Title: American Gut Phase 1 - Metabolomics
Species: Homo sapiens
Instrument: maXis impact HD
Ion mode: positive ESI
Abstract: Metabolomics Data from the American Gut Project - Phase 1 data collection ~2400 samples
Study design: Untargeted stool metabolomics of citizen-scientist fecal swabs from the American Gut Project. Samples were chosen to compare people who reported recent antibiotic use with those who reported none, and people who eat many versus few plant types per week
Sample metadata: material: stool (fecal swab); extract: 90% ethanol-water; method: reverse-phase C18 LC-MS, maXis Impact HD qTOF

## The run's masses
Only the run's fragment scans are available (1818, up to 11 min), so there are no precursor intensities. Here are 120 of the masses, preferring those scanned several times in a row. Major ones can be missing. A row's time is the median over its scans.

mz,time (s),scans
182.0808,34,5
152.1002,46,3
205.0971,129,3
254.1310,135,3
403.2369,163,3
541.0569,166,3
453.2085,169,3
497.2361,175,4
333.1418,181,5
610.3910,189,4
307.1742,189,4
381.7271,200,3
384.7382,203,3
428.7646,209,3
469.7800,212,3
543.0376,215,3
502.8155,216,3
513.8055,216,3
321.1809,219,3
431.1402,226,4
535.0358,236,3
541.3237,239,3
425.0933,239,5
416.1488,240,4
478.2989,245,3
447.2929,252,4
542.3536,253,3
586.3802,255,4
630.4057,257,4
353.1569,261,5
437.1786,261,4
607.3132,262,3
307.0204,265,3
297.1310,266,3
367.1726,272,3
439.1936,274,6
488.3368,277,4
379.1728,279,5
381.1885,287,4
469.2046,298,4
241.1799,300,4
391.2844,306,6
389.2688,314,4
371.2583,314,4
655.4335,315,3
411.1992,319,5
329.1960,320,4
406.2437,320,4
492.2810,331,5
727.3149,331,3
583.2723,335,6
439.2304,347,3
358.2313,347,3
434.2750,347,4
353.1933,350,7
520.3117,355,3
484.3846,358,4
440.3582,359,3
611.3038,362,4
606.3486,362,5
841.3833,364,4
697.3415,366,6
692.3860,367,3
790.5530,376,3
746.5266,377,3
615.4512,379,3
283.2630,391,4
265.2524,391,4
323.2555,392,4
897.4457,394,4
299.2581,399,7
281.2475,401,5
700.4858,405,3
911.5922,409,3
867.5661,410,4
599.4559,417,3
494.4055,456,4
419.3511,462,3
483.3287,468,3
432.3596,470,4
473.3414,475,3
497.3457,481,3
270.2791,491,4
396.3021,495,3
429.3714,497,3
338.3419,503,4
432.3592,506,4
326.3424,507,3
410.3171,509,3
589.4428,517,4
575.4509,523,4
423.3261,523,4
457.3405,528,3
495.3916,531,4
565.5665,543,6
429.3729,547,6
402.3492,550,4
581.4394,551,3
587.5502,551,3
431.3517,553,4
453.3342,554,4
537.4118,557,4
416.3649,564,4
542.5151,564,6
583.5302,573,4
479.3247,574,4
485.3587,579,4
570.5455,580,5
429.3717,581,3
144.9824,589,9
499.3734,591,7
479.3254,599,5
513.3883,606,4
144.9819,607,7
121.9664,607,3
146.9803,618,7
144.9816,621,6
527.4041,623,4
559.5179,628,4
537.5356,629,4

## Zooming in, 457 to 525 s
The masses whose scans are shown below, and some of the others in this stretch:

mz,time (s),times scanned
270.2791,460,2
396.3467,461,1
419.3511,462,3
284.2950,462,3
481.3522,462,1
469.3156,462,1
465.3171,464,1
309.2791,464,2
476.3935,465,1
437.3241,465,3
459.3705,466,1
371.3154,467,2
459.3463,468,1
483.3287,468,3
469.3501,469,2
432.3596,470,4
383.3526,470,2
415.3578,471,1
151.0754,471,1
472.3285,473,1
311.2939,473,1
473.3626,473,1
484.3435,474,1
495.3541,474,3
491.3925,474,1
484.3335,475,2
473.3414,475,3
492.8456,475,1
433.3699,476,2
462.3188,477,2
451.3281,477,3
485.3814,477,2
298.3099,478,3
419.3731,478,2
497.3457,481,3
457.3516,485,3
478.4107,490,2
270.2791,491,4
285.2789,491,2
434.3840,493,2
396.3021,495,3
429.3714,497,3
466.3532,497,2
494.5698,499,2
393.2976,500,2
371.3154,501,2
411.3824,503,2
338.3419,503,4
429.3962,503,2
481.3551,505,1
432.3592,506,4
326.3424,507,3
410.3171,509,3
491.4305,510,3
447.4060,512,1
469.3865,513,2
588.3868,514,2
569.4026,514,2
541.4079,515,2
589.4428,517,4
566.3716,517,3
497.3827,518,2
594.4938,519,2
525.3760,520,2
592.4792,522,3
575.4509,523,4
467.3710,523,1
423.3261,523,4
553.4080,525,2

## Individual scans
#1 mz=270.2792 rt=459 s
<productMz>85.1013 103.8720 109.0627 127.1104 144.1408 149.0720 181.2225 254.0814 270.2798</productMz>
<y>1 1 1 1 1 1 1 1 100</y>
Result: The ion is C17H36NO+.

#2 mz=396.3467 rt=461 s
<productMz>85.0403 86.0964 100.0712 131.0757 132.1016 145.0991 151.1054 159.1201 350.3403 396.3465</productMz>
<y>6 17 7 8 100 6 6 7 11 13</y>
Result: Tentatively the lipid FA 18:1 amide of leucine (C24H45NO3, [M+H]+). This scan alone may not settle the call.
Peak assignments:
86.0964 C5H12N+
132.1016 C6H14NO2+
350.3403 C23H44NO+
396.3465 precursor

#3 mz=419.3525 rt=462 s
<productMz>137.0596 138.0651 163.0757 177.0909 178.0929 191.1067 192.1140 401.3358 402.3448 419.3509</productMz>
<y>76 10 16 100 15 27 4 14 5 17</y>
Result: C27H47O3+; most likely C27H46O3 as [M+H]+. No structure assigned.
Peak assignments:
137.0596 C8H9O2+
163.0757 C10H11O2+
177.0909 C11H13O2+
191.1067 C12H15O2+
419.3509 precursor
Chance of each structure for C27H46O3 [M+H]+:
0.49 Cc1cc(O)cc2c1OC(C)(CCCC(C)CCCC(C)CCCC(C)CO)CC2
0.51 none of these

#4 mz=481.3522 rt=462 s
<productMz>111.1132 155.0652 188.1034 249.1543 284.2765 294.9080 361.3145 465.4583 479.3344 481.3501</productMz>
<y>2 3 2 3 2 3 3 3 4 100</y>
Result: Tentative composition C26H50NaO6+. Another ion of the same compound would help confirm this.

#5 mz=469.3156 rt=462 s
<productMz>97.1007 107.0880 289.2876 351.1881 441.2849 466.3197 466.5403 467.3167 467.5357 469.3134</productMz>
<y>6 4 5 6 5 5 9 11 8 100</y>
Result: Neutral losses: C2H4 to 441.2849. By mass alone: 97.1007 C7H13+.

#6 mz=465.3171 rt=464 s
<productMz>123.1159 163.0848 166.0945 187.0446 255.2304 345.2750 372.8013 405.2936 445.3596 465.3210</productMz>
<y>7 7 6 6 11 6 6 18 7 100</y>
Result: Tentative composition C25H46NaO6+. This scan alone may not settle the call.

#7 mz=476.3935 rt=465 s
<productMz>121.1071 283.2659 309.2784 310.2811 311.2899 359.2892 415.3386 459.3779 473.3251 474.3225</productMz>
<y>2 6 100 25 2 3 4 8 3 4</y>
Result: The ion is C26H54NO6+. Some main peaks are unassigned, so the spectrum may be mixed.

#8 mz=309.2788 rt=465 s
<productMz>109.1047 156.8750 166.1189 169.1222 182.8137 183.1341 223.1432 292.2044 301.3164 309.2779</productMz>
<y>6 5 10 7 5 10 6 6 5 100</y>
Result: Tentative composition C20H37O2+.

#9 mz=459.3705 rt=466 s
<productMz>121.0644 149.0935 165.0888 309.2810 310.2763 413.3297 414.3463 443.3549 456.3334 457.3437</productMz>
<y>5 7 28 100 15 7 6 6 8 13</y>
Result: Tentative composition C26H51O6+. This scan alone may not settle the call.

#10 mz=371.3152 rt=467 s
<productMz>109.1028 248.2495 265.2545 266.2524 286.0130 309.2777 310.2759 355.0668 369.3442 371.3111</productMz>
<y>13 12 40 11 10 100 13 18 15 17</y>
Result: Tentative composition C22H43O4+.
Peak assignments:
309.2777 C20H37O2+
371.3111 precursor

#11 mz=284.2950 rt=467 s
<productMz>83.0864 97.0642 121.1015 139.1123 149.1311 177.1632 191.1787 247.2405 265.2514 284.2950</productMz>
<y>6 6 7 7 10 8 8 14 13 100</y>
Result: Tentative composition C18H38NO+.

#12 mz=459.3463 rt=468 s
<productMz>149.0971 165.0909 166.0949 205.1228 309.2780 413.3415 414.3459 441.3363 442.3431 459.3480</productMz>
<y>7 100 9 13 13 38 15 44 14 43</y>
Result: C29H47O4+; most likely C29H46O4 as [M+H]+. No structure assigned.
Peak assignments:
165.0909 C10H13O2+
205.1228 C13H17O2+
309.2780 C20H37O2+
413.3415 C28H45O2+
441.3363 C29H45O3+
442.3431 C29H46O3+•
459.3480 precursor

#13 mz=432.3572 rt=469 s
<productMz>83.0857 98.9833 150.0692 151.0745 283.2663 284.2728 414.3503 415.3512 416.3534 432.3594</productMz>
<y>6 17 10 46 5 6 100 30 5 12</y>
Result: Tentative composition C26H46N3O2+. This scan alone may not settle the call.

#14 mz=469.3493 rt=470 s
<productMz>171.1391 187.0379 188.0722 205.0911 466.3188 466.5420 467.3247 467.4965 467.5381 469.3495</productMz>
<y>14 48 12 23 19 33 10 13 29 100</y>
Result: Tentative composition C27H49O6+. This scan alone may not settle the call.

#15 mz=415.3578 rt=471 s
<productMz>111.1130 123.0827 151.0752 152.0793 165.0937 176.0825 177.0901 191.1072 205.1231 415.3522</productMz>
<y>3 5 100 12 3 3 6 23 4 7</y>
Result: Tentative composition C28H47O2+.
Peak assignments:
151.0752 C9H11O2+
177.0901 C11H13O2+
191.1072 C12H15O2+
205.1231 C13H17O2+
415.3522 precursor
Chance of each structure for C28H46O2 [M+H]+:
0.28 CC(C)=CCCC(C)CCCC(C)CCCC1(C)CCc2cc(O)c(C)c(C)c2O1
0.13 CC(C)=CCCC(C)CCCC(C)CCCC1(C)CCc2c(C)c(O)cc(C)c2O1
0.59 none of these

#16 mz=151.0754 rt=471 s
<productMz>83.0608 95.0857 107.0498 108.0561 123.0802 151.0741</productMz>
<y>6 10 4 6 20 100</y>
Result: C9H11O2+; most likely C9H10O2 as [M+H]+. No structure assigned.
Peak assignments:
95.0857 C7H11+
107.0498 C7H7O+
108.0561 C7H8O+•
123.0802 C8H11O+
151.0741 precursor

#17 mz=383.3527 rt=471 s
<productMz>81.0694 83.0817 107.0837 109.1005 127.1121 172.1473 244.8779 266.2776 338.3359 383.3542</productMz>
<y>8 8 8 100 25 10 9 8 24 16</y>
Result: C24H47O3+; most likely C24H46O3 as [M+H]+. No structure assigned.
Peak assignments:
81.0694 C6H9+
109.1005 C8H13+
127.1121 C8H15O+
383.3542 precursor

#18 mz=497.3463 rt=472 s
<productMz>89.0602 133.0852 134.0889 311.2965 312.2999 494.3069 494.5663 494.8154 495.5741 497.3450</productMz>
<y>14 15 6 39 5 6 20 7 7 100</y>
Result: Tentative composition C28H49O7+. This scan alone may not settle the call.

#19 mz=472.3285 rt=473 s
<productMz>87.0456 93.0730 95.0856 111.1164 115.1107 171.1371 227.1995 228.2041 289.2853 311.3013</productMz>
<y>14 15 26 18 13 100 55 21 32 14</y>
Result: By mass alone: 111.1164 C8H15+, 95.0856 C7H11+.

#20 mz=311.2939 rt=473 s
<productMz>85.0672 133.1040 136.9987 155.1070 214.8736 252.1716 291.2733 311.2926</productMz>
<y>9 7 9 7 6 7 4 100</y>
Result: Tentative composition C20H39O2+.

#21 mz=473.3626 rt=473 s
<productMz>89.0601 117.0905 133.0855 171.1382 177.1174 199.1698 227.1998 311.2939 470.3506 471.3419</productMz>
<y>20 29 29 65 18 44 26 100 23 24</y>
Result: The ion is C30H49O4+.
Peak assignments:
117.0905 C6H13O2+
171.1382 C10H19O2+
199.1698 C12H23O2+
227.1998 C14H27O2+
311.2939 C20H39O2+

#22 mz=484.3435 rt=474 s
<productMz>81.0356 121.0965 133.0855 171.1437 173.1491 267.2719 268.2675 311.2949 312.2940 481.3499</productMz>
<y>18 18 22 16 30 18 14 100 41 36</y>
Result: Tentative composition C27H50NO4S+. This scan alone may not settle the call.

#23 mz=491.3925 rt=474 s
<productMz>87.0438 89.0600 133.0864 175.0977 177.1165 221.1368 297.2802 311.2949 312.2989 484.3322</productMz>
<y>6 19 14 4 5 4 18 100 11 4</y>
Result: C27H55O7+; most likely C27H54O7 as [M+H]+. No structure assigned. This scan alone may not settle the call.
Peak assignments:
87.0438 C4H7O2+
311.2949 C20H39O2+
Chance of each structure for C27H54O7 [M+H]+:
0.15 CCCCCCCCCCCCCCCCC(=O)OCCOCCOCCOCCOCCO (in silico)
0.85 none of these

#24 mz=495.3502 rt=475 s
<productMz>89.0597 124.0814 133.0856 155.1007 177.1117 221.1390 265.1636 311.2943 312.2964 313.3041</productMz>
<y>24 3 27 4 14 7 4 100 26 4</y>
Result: By mass alone: 89.0597 C4H9O2+. Ranked ion formulas (unconfirmed): C25H51O9+ 0.12.

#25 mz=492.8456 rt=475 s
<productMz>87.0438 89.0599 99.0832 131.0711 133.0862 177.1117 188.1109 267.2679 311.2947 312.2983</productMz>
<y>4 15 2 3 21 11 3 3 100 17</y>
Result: By mass alone: 133.0862 C6H13O3+, 89.0599 C4H9O2+.

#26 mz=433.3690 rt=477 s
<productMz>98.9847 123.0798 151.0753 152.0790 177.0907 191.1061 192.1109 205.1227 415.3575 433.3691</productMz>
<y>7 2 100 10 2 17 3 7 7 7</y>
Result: The ion is C28H49O3+.
Peak assignments:
151.0753 C9H11O2+
191.1061 C12H15O2+
205.1227 C13H17O2+
415.3575 C28H47O2+
433.3691 precursor

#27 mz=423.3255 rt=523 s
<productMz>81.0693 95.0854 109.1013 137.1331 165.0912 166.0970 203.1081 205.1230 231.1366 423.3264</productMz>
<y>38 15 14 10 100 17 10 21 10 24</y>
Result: The ion is C29H43O2+. Class: Prenol lipids.
Peak assignments:
81.0693 C6H9+
95.0854 C7H11+
109.1013 C8H13+
137.1331 C10H17+
165.0912 C10H13O2+
205.1230 C13H17O2+
231.1366 C15H19O2+
423.3264 precursor

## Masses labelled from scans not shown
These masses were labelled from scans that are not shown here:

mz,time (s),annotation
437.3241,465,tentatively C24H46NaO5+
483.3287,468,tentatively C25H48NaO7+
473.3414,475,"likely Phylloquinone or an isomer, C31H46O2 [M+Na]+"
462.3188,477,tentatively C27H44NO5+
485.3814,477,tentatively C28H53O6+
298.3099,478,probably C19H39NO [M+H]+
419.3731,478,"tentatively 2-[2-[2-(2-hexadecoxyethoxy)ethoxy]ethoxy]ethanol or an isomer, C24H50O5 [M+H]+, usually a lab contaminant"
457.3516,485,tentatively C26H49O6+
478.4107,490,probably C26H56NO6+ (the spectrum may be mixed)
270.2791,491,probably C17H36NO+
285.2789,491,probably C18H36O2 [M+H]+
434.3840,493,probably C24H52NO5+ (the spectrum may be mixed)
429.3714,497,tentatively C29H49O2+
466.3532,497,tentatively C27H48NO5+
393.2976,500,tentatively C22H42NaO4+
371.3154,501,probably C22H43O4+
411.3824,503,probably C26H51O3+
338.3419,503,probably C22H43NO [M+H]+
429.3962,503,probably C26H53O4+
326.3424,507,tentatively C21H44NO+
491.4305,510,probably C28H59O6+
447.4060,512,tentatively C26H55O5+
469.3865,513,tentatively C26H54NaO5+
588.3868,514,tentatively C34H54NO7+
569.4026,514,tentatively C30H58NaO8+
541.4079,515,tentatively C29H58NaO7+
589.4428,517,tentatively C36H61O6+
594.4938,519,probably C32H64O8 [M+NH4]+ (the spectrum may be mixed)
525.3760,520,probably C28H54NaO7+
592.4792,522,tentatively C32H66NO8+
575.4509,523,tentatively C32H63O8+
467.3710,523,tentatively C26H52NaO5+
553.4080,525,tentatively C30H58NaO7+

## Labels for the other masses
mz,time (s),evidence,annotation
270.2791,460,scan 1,probably C17H36NO+
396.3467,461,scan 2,"tentatively FA 18:1 amide of leucine, C24H45NO3 [M+H]+"
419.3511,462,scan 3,probably C27H46O3 [M+H]+
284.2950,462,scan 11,tentatively C18H38NO+
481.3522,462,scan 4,tentatively C26H50NaO6+
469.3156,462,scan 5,unknown
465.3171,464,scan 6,tentatively C25H46NaO6+
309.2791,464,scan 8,tentatively C20H37O2+
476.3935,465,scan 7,probably C26H54NO6+ (the spectrum may be mixed)
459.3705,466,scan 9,tentatively C26H51O6+
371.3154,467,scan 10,tentatively C22H43O4+
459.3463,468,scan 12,probably C29H46O4 [M+H]+
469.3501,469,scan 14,tentatively C27H49O6+
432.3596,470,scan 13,tentatively C26H46N3O2+
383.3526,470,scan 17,probably C24H46O3 [M+H]+
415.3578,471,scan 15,tentatively C28H47O2+
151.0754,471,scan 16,probably C9H10O2 [M+H]+
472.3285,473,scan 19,unknown
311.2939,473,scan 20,tentatively C20H39O2+
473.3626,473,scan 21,C30H49O4+
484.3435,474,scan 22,tentatively C27H50NO4S+
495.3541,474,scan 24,unknown
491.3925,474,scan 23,probably C27H54O7 [M+H]+
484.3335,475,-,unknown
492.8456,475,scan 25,unknown
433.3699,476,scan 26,C28H49O3+
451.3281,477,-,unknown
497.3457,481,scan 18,tentatively C28H49O7+
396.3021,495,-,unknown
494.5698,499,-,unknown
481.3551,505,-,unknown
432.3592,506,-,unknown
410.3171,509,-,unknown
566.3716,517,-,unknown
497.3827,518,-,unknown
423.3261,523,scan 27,C29H43O2+